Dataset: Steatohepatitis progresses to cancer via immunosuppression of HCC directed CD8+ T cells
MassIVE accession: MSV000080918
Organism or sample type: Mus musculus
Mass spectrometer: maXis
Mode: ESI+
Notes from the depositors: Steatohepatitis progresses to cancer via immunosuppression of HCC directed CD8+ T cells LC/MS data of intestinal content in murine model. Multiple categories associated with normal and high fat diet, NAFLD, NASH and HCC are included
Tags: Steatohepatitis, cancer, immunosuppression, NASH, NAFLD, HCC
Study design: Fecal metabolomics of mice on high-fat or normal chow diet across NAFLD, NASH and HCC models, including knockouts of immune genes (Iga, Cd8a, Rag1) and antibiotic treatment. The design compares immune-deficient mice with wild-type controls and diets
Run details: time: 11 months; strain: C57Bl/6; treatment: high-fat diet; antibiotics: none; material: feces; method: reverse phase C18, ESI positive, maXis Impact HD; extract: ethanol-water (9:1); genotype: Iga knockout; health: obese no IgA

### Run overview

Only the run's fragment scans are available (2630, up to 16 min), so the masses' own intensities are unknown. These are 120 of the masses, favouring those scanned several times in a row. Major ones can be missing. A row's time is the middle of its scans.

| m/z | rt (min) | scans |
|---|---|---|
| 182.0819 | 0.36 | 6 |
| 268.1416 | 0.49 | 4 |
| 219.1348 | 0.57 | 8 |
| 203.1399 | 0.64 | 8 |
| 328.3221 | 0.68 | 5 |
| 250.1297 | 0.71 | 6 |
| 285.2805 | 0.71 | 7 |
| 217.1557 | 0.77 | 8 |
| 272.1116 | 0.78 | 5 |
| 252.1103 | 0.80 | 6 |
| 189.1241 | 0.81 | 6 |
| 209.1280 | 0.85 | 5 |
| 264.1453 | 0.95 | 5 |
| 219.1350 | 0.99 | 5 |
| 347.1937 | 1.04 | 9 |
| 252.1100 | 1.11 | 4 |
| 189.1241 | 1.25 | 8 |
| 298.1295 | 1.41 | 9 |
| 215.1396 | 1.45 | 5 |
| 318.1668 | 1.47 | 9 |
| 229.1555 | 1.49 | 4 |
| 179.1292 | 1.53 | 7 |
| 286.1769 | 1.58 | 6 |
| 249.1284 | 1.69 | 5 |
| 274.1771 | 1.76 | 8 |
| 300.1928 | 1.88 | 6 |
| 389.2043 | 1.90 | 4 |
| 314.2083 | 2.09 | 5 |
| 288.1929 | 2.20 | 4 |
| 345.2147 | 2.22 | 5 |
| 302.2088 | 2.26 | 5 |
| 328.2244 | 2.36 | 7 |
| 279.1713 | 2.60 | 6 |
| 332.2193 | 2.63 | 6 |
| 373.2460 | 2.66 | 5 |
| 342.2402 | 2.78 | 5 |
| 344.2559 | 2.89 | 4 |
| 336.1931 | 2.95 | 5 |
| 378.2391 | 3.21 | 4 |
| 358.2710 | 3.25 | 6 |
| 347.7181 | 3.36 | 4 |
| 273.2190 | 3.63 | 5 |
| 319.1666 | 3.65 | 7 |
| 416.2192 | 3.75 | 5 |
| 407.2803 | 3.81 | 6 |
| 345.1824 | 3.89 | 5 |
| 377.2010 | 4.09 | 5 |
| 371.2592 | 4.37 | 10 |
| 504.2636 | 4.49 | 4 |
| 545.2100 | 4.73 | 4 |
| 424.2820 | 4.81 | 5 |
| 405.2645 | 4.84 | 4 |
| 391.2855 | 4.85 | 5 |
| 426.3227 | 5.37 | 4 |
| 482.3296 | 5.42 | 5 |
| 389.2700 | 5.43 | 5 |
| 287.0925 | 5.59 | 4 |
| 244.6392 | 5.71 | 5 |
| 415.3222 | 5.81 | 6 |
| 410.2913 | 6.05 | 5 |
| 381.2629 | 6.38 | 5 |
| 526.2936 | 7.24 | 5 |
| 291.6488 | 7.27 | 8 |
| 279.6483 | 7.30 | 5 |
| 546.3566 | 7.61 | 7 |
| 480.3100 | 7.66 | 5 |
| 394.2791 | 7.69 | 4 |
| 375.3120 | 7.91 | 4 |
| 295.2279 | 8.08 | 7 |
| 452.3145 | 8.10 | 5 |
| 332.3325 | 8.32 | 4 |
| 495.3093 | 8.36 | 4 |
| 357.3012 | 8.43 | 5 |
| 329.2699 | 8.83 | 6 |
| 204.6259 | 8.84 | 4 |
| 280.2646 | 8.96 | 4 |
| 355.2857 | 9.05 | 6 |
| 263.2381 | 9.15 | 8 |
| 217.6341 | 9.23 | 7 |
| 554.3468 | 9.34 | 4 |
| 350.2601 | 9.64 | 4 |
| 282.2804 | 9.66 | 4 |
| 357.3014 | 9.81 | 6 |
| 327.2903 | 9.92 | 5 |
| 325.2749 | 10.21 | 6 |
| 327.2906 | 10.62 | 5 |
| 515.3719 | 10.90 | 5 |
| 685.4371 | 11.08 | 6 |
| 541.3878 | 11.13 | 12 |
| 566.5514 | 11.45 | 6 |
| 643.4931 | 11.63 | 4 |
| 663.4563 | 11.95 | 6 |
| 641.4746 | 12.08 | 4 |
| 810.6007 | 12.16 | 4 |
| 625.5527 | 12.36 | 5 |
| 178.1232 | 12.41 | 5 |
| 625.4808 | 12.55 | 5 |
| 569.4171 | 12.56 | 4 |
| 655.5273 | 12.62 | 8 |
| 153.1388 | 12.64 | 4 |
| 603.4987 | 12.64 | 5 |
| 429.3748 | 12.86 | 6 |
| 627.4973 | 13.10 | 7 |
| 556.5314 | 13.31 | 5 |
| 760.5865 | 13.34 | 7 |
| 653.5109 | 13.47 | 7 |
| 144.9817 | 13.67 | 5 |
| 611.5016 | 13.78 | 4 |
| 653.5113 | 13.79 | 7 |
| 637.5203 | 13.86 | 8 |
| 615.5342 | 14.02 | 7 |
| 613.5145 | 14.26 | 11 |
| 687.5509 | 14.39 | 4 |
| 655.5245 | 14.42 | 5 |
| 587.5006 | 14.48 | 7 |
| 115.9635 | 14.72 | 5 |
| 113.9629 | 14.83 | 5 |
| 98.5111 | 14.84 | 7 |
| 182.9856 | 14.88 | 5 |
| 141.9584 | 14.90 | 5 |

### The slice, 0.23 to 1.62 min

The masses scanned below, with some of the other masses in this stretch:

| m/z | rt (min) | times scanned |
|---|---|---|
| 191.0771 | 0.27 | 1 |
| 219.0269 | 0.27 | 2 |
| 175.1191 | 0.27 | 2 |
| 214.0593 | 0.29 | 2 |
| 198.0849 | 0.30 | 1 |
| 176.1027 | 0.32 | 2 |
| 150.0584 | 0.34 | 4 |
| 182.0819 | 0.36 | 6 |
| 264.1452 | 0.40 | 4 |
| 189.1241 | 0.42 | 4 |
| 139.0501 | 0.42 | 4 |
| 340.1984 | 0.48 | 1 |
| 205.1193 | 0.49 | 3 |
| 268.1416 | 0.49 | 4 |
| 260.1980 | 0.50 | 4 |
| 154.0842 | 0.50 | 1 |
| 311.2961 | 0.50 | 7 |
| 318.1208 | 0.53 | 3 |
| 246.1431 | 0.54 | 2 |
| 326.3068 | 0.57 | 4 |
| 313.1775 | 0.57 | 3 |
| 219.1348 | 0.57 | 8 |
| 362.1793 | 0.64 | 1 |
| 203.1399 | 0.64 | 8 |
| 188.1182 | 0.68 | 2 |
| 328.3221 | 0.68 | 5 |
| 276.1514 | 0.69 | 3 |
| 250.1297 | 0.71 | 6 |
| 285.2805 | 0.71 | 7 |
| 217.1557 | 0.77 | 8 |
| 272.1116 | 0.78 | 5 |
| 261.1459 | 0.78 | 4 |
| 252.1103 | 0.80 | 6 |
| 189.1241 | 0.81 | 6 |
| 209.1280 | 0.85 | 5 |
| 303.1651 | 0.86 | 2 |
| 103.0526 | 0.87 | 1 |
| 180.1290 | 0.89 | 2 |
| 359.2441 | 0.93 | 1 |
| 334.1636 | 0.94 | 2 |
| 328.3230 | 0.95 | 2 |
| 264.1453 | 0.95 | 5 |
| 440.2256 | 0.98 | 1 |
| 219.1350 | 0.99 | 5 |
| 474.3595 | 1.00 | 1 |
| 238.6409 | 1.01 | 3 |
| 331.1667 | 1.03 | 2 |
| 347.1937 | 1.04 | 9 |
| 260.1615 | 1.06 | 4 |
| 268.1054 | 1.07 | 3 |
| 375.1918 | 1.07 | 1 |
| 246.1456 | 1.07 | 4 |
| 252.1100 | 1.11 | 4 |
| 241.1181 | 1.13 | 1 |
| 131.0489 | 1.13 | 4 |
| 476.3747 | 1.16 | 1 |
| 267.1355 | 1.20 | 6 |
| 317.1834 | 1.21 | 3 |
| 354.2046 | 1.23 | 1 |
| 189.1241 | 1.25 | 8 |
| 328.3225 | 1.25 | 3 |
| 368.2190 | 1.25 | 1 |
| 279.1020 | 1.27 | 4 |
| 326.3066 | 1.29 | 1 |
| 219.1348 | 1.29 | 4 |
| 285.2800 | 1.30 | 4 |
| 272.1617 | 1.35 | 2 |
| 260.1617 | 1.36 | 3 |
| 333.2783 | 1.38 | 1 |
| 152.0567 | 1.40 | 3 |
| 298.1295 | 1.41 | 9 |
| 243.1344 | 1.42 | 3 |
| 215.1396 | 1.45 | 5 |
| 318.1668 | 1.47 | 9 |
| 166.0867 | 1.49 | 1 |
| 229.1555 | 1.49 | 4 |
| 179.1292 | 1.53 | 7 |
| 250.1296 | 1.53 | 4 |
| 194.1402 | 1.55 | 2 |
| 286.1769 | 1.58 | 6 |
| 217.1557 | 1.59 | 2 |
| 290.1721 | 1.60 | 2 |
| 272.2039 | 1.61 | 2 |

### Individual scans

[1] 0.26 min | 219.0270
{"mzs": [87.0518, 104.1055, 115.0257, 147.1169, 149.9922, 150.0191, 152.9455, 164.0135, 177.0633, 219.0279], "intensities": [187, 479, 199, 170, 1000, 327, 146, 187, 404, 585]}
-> Reads as inorganic or metal-containing ion. This scan alone may not settle the call.

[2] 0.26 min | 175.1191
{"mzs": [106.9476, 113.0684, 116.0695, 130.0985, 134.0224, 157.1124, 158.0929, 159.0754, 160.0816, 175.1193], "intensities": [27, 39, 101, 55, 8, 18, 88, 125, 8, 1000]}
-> The ion is C6H15N4O2+. This scan alone may not settle the call.

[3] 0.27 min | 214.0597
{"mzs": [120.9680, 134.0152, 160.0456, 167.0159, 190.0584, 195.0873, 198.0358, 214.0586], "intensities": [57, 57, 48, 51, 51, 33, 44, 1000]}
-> The ion is C6H13KN3O3+. Another ion of the same compound would help confirm this.

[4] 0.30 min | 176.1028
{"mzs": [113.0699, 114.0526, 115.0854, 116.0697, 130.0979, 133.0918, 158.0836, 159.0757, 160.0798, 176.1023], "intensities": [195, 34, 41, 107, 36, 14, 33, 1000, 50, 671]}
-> Level 2: Citrulline | C6H13N3O3 | [M+H]+ | NC(=O)NCCCC(N)C(=O)O. (Organic acids and derivatives > Carboxylic acids and derivatives).
Fragment ions: 176.1023: precursor | 159.0757: C6H11N2O3+ loss of NH3 | 130.0979: C5H12N3O+ loss of CH2O2 | 116.0697: C5H10NO2+ loss of CH4N2O | 113.0699: C5H9N2O+ loss of CH5NO2

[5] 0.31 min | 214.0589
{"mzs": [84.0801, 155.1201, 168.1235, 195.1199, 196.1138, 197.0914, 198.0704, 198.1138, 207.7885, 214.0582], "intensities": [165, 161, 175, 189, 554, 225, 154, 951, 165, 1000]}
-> Elutes with scan 4, and the two masses fit one molecule, C6H13N3O3, as [M+H]+ there and [M+K]+ here. From this scan alone: No formula scored well. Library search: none.

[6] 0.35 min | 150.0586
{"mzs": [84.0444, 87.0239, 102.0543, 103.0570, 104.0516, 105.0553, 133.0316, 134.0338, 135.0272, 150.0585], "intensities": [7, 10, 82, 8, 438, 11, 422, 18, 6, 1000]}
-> C5H11NO2S, seen as [M+H]+; assigned to Methionine, CSCCC(N)C(=O)O. Class: Carboxylic acids and derivatives.
Structure candidates for C5H11NO2S [M+H]+, most likely first: Methionine, CSCCC(N)C(=O)O: 0.91 | not listed: 0.09
Fragment ions: 150.0585: precursor | 133.0316: C5H9O2S+ loss of NH3 | 102.0543: C4H8NO2+ loss of CH4S

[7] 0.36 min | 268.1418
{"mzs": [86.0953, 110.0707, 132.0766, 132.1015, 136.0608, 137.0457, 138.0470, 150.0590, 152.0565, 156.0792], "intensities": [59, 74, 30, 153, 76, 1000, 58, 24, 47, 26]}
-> Ion formula probably C10H22NO7+. Another ion of the same compound would help confirm this.

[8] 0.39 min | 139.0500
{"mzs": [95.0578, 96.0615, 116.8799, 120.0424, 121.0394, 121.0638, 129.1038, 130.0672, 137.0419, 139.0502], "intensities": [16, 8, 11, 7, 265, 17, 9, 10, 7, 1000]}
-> C6H7N2O2+; most likely C6H6N2O2 as [M+H]+. No structure assigned. This scan alone may not settle the call.
Structure candidates for C6H6N2O2 [M+H]+, most likely first: Urocanic acid, O=C(O)C=Cc1cnc[nH]1: 0.42 | 2-aminonicotinic acid, Nc1ncccc1C(=O)O: 0.04 | 1H-diazepine-4-carboxylic acid, O=C(O)C1=CC=CNN=C1: 0.03 | not listed: 0.51
Fragment ions: 139.0502: precursor | 121.0394: C6H5N2O+ loss of H2O

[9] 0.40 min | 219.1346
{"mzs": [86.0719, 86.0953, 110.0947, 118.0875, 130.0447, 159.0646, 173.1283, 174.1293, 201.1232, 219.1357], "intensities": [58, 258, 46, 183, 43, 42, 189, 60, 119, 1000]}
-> Neutral losses: H2O to 201.1232, CH2O2 to 173.1283. Small ions: 86.0953 C5H12N+. Possible markers: 86.0953 (leucine or isoleucine immonium). No formula scored well. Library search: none.

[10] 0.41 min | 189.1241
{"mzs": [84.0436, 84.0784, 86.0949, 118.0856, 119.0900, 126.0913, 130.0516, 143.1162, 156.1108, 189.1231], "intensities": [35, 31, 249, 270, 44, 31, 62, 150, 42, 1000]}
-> C8H17N2O3+; most likely C8H16N2O3 as [M+H]+. No structure assigned.

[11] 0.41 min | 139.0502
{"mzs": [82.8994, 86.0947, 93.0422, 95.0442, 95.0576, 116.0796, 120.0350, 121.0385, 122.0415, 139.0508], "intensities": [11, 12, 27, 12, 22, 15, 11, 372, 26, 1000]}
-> C6H7N2O2+; most likely C6H6N2O2 as [M+H]+. No structure assigned. This scan alone may not settle the call.
Structure candidates for C6H6N2O2 [M+H]+, most likely first: Urocanic acid, O=C(O)C=Cc1cnc[nH]1: 0.44 | 2-aminonicotinic acid, Nc1ncccc1C(=O)O: 0.05 | 4-aminonicotinic acid, Nc1ccncc1C(=O)O: 0.03 | not listed: 0.48
Fragment ions: 121.0385: C6H5N2O+ loss of H2O

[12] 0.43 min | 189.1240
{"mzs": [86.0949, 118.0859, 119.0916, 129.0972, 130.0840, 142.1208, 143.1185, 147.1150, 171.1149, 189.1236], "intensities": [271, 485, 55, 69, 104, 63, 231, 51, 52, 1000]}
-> C8H17N2O3+; most likely C8H16N2O3 as [M+H]+. No structure assigned. Class: Carboxylic acids and derivatives.
Structure candidates for C8H16N2O3 [M+H]+, most likely first: 2-(3-aminopropanoylamino)-3-methylbutanoic acid, CC(C)C(NC(=O)CCN)C(=O)O: 0.14 | Gly-Ile, CCC(C)C(NC(=O)CN)C(=O)O: 0.07 | Ala-Val, CC(N)C(=O)NC(C(=O)O)C(C)C: 0.05 | not listed: 0.74
Fragment ions: 189.1236: precursor | 143.1185: C7H15N2O+ loss of CH2O2 | 118.0859: C5H12NO2+ loss of C3H5NO

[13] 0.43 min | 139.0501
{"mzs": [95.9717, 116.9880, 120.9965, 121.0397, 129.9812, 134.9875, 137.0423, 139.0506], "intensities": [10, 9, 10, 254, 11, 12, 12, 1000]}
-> C6H7N2O2+; most likely C6H6N2O2 as [M+H]+. No structure assigned. This scan alone may not settle the call.
Structure candidates for C6H6N2O2 [M+H]+, most likely first: Urocanic acid, O=C(O)C=Cc1cnc[nH]1: 0.44 | 2-aminonicotinic acid, Nc1ncccc1C(=O)O: 0.05 | 4-aminonicotinic acid, Nc1ccncc1C(=O)O: 0.03 | not listed: 0.48
Fragment ions: 139.0506: precursor | 121.0397: C6H5N2O+ loss of H2O

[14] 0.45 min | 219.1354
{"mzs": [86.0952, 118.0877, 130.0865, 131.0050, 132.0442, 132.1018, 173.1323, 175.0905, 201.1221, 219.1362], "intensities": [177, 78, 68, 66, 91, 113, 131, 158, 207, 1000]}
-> Small ions: 130.0865 C6H12NO2+. No formula scored well. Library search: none.

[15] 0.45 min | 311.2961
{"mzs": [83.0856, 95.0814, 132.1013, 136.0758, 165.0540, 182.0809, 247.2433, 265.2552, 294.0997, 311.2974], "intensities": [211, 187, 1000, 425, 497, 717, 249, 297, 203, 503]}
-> Small ions: 83.0856 C6H11+. No formula scored well. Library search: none.

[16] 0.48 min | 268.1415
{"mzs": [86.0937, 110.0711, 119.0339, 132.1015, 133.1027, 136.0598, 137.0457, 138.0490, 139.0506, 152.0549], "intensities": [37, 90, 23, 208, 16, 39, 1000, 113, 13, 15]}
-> No formula scored well. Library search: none.

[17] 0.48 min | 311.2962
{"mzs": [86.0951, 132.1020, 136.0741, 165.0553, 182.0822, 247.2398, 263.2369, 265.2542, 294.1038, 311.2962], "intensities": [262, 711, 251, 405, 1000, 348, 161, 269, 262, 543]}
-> Neutral losses: C2H6O to 265.2542. No formula scored well. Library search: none.

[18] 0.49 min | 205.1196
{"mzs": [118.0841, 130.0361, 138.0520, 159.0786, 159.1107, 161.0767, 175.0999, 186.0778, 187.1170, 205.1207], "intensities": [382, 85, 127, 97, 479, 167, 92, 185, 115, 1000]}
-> No formula scored well. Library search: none.

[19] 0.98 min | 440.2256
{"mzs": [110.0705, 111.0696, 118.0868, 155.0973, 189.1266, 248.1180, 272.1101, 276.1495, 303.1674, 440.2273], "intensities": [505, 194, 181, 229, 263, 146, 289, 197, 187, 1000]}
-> Small ions: 118.0868 C5H12NO2+, 110.0705 C5H8N3+. Possible markers: 110.0705 (histidine immonium). No formula scored well. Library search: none.

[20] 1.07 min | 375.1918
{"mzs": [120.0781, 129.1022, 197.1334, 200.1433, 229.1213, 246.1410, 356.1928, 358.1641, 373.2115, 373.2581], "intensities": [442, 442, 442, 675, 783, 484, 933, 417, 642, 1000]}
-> Neutral losses: NH3 to 358.1641. No formula scored well. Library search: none.

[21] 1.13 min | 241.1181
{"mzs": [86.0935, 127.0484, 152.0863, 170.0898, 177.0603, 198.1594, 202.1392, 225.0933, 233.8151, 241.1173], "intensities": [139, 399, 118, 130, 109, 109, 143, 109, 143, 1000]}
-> Ion formula probably C9H18N2NaO4+. Another ion of the same compound would help confirm this.

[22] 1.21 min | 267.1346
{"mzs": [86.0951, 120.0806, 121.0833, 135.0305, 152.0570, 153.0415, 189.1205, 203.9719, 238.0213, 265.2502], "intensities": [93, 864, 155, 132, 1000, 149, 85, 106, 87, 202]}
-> C13H19N2O4+; most likely C13H18N2O4 as [M+H]+. No structure assigned. This scan alone may not settle the call.
Structure candidates for C13H18N2O4 [M+H]+, most likely first: 2-[[4-(methylamino)phenyl]methylamino]pentanedioic acid, CNc1ccc(CNC(CCC(=O)O)C(=O)O)cc1: 0.10 | not listed: 0.90
Fragment ions: 153.0415: C7H7NO3+• | 152.0570: C7H8N2O2+• | 135.0305: C7H5NO2+• | 120.0806: C8H10N+

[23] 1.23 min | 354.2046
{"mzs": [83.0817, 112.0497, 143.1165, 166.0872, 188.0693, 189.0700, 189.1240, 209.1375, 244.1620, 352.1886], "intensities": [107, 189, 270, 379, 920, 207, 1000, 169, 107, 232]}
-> Small ions: 112.0497 C4H6N3O+. No formula scored well. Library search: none.

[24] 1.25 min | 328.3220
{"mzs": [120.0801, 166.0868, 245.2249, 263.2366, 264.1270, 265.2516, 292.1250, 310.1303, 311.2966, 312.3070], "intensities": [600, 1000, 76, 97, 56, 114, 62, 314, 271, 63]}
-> Ion formula probably C20H42NO2+. This scan alone may not settle the call.

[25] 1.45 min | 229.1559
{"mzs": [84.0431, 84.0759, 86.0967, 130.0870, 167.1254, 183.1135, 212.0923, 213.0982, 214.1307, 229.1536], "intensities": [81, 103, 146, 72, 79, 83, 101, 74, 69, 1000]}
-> Ion formula probably C11H21N2O3+. This scan alone may not settle the call.

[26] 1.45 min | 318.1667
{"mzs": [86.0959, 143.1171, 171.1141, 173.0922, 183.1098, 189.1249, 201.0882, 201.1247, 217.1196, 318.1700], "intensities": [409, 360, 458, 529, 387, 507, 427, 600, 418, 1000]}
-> Small ions: 86.0959 C5H12N+. Possible markers: 86.0959 (leucine or isoleucine immonium). No formula scored well. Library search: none.

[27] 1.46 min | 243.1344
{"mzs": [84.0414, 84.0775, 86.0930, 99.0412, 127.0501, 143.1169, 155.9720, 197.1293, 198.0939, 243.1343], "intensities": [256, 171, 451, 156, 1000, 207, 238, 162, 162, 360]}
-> Ion formula probably C11H19N2O4+.

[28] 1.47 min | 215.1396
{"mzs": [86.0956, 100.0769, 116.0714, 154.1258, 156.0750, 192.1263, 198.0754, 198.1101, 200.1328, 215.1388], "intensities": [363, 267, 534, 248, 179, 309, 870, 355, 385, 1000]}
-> Ion formula probably C10H19N2O3+. Much of the strong signal is not assigned to this ion.

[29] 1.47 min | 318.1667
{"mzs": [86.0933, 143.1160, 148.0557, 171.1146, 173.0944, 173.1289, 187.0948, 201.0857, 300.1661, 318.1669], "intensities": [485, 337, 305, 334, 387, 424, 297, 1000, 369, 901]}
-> Ion formula probably C13H24N3O6+.

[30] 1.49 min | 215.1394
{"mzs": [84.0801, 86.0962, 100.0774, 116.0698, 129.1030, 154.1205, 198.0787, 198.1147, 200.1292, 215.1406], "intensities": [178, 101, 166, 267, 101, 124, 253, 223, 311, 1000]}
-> Neutral losses: C5H7NO3 to 86.0962. Small ions: 129.1030 C6H13N2O+, 116.0698 C5H10NO2+, 86.0962 C5H12N+, 84.0801 C5H10N+. Possible markers: 86.0962 (leucine or isoleucine immonium), 84.0801 (lysine or pipecolate immonium). No formula scored well. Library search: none.

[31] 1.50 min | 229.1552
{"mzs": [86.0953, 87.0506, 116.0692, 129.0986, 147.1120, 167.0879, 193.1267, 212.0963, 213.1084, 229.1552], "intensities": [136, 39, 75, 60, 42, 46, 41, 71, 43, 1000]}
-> The ion is C11H21N2O3+. This scan alone may not settle the call.

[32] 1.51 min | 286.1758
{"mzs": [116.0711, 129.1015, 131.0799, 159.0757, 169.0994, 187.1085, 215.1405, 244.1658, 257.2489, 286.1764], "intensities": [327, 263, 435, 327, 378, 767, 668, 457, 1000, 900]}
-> Ion formula probably C13H24N3O4+. This scan alone may not settle the call.
Structure candidates for C13H23N3O4 [M+H]+, most likely first: Ala-Pro-Val, CC(N)C(=O)N1CCCC1C(=O)NC(C(=O)O)C(C)C: 0.41 | not listed: 0.59
Fragment ions: 286.1764: precursor | 244.1658: C11H22N3O3+ loss of C2H2O | 215.1405: C13H17N3+• | 187.1085: C8H15N2O3+ loss of C5H9NO | 159.0757: C6H11N2O3+ | 129.1015: C6H13N2O+ | 116.0711: C5H10NO2+

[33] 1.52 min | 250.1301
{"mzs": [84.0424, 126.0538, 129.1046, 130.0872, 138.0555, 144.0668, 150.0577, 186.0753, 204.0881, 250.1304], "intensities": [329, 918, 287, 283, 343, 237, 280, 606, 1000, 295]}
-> The ion is C10H20NO6+. This scan alone may not settle the call.

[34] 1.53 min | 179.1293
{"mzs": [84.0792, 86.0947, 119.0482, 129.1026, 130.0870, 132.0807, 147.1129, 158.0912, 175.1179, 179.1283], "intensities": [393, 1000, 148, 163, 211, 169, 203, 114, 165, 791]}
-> Small ions: 132.0807 C9H10N+. No formula scored well. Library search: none.

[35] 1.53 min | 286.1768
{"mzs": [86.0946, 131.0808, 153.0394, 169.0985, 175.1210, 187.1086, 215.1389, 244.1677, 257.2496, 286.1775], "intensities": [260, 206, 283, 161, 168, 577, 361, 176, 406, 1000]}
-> The ion is C13H24N3O4+. This scan alone may not settle the call.

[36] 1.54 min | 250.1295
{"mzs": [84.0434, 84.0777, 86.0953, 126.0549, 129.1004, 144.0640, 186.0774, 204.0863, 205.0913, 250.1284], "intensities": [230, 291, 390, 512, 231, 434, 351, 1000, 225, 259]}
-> Ion formula probably C10H20NO6+. This scan alone may not settle the call.

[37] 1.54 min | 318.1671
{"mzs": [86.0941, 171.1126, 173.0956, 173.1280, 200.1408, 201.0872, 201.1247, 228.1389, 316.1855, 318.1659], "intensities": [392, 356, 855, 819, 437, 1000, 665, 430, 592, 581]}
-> C13H24N3O6+; most likely C13H23N3O6 as [M+H]+. No structure assigned. This scan alone may not settle the call.
Fragment ions: 318.1659: precursor | 201.1247: C12H15N3+• | 201.0872: C8H13N2O4+ | 173.1280: C8H17N2O2+ | 173.0956: C12H13O+ | 171.1126: C8H15N2O2+

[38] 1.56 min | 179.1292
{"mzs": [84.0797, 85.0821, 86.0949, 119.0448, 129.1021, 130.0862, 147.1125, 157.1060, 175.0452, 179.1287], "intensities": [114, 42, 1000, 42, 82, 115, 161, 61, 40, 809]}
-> Small ions: 84.0797 C5H10N+. No formula scored well. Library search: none.

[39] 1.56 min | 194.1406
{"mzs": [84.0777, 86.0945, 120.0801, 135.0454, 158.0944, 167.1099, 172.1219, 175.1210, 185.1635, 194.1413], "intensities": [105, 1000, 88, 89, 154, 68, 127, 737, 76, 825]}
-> Small ions: 120.0801 C8H10N+. No formula scored well. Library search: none.

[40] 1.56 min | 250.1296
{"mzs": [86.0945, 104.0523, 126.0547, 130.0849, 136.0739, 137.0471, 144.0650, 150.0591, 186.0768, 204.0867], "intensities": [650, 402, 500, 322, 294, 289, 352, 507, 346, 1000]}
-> Ion formula probably C10H20NO6+. This scan alone may not settle the call.

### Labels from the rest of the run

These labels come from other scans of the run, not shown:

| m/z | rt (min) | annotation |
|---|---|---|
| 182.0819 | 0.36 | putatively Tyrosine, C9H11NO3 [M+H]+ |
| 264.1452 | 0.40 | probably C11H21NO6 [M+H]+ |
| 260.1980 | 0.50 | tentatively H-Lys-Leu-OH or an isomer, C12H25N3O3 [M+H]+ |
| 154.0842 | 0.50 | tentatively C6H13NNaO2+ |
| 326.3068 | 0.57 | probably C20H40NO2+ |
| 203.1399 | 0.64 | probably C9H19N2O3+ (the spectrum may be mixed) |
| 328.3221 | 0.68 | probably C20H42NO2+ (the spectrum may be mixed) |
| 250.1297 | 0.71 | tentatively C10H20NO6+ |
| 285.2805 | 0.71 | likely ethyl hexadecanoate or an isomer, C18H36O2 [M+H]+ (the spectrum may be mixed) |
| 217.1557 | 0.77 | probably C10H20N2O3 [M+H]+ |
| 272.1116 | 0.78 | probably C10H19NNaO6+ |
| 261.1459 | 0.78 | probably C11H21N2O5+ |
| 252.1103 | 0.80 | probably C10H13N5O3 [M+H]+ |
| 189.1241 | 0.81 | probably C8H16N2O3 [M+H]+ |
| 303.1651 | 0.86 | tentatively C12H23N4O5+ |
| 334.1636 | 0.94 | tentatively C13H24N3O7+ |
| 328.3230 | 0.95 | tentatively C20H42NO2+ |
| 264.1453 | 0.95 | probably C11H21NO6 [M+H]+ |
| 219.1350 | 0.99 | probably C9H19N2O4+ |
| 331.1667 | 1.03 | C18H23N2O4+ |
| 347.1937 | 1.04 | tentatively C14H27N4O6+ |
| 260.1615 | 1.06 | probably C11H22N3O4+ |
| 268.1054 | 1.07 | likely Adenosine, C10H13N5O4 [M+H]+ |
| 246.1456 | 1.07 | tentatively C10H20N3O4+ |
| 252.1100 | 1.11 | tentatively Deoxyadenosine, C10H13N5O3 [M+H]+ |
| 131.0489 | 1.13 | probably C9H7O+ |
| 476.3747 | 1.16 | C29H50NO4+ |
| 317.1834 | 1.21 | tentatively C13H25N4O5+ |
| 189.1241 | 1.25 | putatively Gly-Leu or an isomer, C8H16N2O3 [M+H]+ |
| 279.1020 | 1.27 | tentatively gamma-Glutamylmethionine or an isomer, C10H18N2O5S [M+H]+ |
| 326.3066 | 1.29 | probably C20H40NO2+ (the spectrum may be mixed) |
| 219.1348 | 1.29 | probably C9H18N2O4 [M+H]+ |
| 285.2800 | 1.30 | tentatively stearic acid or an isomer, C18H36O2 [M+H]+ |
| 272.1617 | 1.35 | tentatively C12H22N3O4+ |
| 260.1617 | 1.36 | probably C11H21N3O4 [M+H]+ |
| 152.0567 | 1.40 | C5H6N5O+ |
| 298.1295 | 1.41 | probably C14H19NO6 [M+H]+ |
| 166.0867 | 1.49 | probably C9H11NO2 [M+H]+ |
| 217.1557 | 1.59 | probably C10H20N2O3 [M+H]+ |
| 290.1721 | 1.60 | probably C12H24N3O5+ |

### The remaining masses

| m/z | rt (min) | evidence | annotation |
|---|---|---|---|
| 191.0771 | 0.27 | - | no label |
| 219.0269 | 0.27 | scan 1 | probably an inorganic or metal-containing ion |
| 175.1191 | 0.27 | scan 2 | probably C6H15N4O2+ |
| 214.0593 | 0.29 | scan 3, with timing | probably [M+K]+ of the molecule that gives 176.1027 (putatively Citrulline) |
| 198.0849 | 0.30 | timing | probably [M+Na]+ of the molecule that gives 176.1027 (putatively Citrulline) |
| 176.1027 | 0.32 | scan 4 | putatively Citrulline, C6H13N3O3 [M+H]+ |
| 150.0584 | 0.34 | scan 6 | Methionine, C5H11NO2S [M+H]+ |
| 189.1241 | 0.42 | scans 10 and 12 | probably C8H16N2O3 [M+H]+ |
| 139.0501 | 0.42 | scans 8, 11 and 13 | probably C6H6N2O2 [M+H]+ |
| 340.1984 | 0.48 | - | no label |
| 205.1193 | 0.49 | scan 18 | no label |
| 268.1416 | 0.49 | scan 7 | tentatively C10H22NO7+ |
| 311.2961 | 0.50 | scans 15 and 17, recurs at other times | no label (perhaps background, or a peak's tail) |
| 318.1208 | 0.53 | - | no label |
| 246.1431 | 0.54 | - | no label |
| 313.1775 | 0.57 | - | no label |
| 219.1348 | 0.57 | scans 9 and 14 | no label |
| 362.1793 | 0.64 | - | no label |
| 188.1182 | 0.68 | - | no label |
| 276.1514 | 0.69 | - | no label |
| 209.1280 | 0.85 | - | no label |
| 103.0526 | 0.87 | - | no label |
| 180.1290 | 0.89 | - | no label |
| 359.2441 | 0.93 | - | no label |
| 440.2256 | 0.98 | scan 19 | no label |
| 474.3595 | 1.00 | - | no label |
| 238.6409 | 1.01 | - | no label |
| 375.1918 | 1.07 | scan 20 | no label |
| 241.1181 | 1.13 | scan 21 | tentatively C9H18N2NaO4+ |
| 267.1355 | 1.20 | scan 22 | probably C13H18N2O4 [M+H]+ |
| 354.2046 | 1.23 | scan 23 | no label |
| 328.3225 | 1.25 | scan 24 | tentatively C20H42NO2+ |
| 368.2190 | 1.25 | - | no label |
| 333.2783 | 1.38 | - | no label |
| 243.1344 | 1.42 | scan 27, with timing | probably [M+H-NH3]+ of the molecule that gives 260.1617 (C11H21N3O4) |
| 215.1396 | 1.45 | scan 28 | tentatively C10H19N2O3+ (the spectrum may be mixed) |
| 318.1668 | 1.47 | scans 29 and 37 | probably C13H23N3O6 [M+H]+ |
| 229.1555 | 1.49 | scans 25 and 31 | tentatively C11H21N2O3+ |
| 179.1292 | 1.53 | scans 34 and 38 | no label |
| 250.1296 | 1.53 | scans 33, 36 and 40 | probably C10H20NO6+ |
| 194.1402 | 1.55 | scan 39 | no label |
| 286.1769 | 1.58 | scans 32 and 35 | tentatively C13H24N3O4+ |
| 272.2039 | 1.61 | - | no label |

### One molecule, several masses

- At 0.32 min, 3 masses probably come from one molecule, putatively Citrulline (C6H13N3O3): 176.1027 [M+H]+, 198.0849 [M+Na]+ and 214.0593 [M+K]+.
- At 1.36 min, 2 masses probably come from one molecule, C11H21N3O4: 260.1617 [M+H]+ and 243.1344 [M+H-NH3]+.